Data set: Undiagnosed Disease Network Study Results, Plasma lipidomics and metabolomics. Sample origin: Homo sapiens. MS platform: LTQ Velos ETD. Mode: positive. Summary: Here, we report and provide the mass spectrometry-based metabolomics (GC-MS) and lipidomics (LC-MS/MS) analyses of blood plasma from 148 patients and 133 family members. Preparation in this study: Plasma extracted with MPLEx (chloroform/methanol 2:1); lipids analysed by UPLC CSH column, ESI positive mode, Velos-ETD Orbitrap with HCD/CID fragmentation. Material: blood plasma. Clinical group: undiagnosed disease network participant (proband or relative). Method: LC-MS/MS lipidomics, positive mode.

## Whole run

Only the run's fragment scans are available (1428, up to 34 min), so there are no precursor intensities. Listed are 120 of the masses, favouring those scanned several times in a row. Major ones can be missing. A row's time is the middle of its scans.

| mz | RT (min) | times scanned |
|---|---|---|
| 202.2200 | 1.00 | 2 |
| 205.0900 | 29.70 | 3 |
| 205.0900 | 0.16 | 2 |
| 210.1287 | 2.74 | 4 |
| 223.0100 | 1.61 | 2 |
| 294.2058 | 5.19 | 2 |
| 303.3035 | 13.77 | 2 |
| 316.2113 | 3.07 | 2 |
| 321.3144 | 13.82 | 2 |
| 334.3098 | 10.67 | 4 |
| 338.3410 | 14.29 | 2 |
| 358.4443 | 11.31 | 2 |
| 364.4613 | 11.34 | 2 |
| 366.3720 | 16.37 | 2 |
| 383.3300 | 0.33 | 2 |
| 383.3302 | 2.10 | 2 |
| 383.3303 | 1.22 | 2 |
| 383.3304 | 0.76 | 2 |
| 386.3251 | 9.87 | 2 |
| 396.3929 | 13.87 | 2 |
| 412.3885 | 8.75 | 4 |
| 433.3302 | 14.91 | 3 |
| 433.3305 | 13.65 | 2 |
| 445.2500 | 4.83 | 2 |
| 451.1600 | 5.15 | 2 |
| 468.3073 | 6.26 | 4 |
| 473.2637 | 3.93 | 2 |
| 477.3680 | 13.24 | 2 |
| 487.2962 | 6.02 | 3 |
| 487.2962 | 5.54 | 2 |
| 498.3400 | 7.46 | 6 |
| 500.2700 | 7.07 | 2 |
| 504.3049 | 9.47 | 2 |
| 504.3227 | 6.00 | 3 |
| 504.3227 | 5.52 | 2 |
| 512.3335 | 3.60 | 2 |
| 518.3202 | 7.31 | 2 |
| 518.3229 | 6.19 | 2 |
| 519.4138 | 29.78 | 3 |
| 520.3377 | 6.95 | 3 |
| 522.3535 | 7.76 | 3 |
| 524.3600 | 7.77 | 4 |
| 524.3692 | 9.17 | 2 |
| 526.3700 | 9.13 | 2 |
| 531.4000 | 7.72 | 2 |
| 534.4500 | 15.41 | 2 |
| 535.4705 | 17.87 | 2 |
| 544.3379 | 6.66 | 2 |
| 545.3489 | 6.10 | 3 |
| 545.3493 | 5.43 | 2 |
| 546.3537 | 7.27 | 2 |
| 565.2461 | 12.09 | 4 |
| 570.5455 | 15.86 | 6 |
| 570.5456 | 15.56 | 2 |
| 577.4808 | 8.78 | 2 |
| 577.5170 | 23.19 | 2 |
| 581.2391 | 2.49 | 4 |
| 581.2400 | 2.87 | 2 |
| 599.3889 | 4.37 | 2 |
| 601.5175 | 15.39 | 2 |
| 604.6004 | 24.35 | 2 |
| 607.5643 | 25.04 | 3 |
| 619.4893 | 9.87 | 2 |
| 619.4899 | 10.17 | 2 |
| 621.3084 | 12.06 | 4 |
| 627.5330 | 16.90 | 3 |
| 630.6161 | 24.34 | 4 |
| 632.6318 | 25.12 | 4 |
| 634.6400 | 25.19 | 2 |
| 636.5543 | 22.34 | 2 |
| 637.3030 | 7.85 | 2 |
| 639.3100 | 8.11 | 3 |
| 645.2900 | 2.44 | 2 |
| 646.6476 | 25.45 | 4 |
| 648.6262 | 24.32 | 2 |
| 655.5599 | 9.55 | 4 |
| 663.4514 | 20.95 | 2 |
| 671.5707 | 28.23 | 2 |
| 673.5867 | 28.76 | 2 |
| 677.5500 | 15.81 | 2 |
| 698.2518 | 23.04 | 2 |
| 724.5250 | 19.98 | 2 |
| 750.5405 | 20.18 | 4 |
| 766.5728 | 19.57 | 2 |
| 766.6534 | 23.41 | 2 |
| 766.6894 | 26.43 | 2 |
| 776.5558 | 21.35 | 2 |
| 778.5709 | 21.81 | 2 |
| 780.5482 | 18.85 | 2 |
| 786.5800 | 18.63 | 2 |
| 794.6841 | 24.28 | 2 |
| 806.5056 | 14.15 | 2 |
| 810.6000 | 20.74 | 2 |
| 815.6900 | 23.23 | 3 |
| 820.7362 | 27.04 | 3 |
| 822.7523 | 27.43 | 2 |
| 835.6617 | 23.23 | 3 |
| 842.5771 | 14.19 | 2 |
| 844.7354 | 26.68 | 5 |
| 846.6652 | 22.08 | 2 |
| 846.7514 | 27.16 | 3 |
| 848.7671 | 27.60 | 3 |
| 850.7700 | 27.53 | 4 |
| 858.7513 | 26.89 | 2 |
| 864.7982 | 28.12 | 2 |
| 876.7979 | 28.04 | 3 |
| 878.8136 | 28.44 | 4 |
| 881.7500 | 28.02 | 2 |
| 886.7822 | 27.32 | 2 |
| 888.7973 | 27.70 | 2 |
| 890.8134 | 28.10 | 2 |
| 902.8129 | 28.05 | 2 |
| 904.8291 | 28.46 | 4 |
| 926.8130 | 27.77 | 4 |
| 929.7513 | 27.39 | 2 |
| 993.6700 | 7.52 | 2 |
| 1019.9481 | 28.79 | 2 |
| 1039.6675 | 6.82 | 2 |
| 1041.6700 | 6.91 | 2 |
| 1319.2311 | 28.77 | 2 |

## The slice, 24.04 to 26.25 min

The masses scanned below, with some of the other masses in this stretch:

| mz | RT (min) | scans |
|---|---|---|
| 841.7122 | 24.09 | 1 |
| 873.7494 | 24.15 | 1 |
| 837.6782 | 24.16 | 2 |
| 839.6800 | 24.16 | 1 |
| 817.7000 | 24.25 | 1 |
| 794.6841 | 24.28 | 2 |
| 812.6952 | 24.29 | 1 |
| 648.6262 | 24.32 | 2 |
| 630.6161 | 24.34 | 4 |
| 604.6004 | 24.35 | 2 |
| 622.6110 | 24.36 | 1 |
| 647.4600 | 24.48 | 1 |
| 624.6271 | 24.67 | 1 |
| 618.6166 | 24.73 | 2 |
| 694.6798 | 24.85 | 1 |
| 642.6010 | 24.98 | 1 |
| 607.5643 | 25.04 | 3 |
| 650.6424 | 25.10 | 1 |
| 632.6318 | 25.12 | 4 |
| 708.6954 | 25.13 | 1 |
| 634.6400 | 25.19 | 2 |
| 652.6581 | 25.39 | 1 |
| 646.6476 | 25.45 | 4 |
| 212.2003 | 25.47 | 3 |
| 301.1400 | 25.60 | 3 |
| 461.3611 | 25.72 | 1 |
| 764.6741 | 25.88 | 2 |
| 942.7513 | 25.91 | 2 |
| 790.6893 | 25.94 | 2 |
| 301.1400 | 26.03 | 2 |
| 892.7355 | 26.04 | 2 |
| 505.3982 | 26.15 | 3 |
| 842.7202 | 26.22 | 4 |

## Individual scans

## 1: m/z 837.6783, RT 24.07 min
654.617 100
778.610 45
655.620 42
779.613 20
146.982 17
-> Likely formula C47H95N2O6P ([M+Na]+, ion C47H95N2NaO6P+). Likely class: Sphingolipids.

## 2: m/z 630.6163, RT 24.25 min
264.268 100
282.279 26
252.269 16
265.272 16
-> The fragments point to ceramide: Cer 18:1;O2/24:1, C42H81NO3, [M+H-H2O]+. Double-bond positions are not determined.

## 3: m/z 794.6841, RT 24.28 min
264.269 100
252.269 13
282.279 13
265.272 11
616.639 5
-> Peaks explained: 616.639 C42H82NO+, 282.279 C18H36NO+, 264.269 C18H34N+, 252.269 C17H34N+. Likely formula C48H93NO8 ([M+H-H2O]+, ion C48H92NO7+). Likely class: Sphingolipids.

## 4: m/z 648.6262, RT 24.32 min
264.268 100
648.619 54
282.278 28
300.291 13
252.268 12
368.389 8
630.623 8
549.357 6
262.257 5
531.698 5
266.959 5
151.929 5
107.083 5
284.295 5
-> Appears at about the same time as scan 2, and the two masses fit one molecule, C42H81NO3, as [M+H-H2O]+ there and [M+H]+ here. ceramide; Cer 18:1;O2/24:1; C42H81NO3; [M+H]+.

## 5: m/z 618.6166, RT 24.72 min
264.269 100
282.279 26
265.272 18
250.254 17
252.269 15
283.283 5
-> [M+H-H2O]+ of Cer 18:1;O2/23:0, C41H81NO3 (rule-based lipid annotation). Double-bond positions are not determined.

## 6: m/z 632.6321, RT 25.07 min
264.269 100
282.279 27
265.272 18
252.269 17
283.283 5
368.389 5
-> Cer 18:1;O2/24:0, C42H83NO3, [M+H-H2O]+; ceramide by its class-specific fragments.

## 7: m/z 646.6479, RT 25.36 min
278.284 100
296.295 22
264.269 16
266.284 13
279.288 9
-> Composition C43H84NO2+; not identified further.

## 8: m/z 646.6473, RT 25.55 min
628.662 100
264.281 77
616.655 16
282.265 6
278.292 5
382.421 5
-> Ion formula probably C43H84NO2+. A better scan would help confirm this. Much of the strong signal is not assigned to this ion.

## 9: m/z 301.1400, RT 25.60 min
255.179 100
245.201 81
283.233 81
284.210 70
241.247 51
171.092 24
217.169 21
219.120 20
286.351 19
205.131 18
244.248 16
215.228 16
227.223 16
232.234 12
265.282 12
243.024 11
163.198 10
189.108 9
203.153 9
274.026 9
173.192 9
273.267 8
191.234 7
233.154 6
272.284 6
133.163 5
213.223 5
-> Ion formula probably C16H22NaO4+. A better scan would help confirm this. Much of the strong signal is not assigned to this ion.

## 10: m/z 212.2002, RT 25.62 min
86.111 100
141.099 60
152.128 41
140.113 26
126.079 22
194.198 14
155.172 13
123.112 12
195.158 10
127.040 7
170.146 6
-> Ion formula probably C13H26NO+. A better scan would help confirm this. Much of the strong signal is not assigned to this ion.

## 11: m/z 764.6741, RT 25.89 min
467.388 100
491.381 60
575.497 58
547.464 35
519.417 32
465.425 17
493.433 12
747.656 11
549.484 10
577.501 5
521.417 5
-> Composition C47H90NO6+; not identified further. Much of the strong signal is not assigned to this ion.

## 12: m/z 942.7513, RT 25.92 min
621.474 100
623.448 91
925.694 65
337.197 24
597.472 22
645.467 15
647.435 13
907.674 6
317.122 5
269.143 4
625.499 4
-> Ion formula probably C61H100NO6+. A better scan would help confirm this.

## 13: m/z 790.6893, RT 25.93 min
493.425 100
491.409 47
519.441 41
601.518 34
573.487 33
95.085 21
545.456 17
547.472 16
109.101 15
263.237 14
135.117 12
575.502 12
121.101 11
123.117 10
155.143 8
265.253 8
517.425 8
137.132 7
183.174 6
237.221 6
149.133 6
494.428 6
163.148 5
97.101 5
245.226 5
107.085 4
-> [M+NH4]+ of TG 46:3, C49H88O6 (rule-based lipid annotation).

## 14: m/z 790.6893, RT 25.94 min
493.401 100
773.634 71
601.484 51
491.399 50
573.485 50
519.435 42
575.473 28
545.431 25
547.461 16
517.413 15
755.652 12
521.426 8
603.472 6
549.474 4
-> Assigned product ions: 755.652 C49H87O5+, 573.485 C37H65O4+. Composition C49H92NO6+; not identified further. Much of the strong signal is not assigned to this ion.

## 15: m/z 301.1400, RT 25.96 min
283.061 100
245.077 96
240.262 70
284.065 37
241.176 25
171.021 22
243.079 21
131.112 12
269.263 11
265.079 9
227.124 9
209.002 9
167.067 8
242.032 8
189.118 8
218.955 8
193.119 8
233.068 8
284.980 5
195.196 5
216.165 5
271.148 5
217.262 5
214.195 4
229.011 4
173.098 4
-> Fragment formulas: 193.119 C10H18NaO2+, 167.067 C7H12NaO3+. Ion formula probably C16H22NaO4+.

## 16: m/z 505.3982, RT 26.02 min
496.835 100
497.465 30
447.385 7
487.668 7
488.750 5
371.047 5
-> Likely siloxane background ion. A better scan would help confirm this.

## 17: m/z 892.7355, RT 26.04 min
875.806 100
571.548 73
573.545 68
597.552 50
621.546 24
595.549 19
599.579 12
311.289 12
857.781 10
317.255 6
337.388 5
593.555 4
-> Ion formula probably C57H98NO6+.

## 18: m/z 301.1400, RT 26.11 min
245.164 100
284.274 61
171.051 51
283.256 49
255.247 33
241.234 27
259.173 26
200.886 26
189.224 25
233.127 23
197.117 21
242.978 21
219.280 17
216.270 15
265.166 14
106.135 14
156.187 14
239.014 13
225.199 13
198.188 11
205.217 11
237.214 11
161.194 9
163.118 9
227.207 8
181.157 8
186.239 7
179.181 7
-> Ion formula probably C16H22NaO4+. A better scan would help confirm this.

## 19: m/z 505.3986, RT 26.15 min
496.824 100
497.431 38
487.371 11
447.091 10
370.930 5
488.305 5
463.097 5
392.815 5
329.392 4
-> Likely siloxane background ion. A better scan would help confirm this.

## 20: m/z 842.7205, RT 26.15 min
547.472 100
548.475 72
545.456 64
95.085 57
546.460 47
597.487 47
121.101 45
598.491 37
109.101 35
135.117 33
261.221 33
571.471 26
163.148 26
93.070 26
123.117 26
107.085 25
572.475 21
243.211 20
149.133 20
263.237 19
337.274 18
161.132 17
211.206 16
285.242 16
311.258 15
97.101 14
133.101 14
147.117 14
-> triacylglycerol; TG 50:5; C53H92O6; [M+NH4]+.

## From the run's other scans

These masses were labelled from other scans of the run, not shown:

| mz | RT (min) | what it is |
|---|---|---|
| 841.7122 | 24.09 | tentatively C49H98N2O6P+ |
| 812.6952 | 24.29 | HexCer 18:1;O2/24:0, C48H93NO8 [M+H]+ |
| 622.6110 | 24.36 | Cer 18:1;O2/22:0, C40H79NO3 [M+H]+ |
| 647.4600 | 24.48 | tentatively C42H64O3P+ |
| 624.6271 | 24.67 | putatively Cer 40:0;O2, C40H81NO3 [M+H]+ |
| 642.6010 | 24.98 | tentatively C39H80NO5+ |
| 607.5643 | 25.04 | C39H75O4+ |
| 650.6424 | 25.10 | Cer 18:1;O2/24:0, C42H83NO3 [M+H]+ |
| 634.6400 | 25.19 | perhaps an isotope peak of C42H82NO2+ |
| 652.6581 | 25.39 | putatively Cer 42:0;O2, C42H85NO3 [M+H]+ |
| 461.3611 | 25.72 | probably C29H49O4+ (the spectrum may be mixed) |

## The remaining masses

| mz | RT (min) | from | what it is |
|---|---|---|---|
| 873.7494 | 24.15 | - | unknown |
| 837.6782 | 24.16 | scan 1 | probably C47H95N2O6P [M+Na]+ |
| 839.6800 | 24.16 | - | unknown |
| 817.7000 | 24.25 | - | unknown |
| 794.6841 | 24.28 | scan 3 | probably C48H93NO8 [M+H-H2O]+ |
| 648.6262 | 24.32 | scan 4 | Cer 18:1;O2/24:1, C42H81NO3 [M+H]+ |
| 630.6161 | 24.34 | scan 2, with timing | probably [M+H-H2O]+ of the molecule that gives 648.6262 (Cer 18:1;O2/24:1) |
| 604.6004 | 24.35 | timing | probably [M+H-H2O]+ of the molecule that gives 622.6110 (Cer 18:1;O2/22:0) |
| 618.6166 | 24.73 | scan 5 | Cer 18:1;O2/23:0, C41H81NO3 [M+H-H2O]+ |
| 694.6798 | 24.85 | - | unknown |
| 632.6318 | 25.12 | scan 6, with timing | probably [M+H-H2O]+ of the molecule that gives 650.6424 (Cer 18:1;O2/24:0) |
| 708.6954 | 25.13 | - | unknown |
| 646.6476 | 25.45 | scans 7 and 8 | C43H84NO2+ |
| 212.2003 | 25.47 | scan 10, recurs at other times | tentatively C13H26NO+ (the spectrum may be mixed) (perhaps background, or a peak's tail) |
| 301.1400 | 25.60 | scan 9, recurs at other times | tentatively C16H22NaO4+ (the spectrum may be mixed) (perhaps background, or a peak's tail) |
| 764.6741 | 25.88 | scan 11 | probably C47H90NO6+ (the spectrum may be mixed) |
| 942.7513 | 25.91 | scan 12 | tentatively C61H100NO6+ |
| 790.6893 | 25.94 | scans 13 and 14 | TG 46:3, C49H88O6 [M+NH4]+ |
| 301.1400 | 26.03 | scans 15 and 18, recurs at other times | tentatively C16H22NaO4+ (perhaps background, or a peak's tail) |
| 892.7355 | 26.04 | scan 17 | tentatively C57H98NO6+ |
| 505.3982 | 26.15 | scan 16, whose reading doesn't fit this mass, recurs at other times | unknown (perhaps background, or a peak's tail) |
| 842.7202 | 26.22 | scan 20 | TG 50:5, C53H92O6 [M+NH4]+ |

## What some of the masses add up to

- At 24.32 min, 2 masses probably come from one molecule, Cer 18:1;O2/24:1 (C42H81NO3): 648.6262 [M+H]+ and 630.6161 [M+H-H2O]+.
- At 24.36 min, 2 masses probably come from one molecule, Cer 18:1;O2/22:0 (C40H79NO3): 622.6110 [M+H]+ and 604.6004 [M+H-H2O]+.
- At 25.10 min, 2 masses probably come from one molecule, Cer 18:1;O2/24:0 (C42H83NO3): 650.6424 [M+H]+ and 632.6318 [M+H-H2O]+.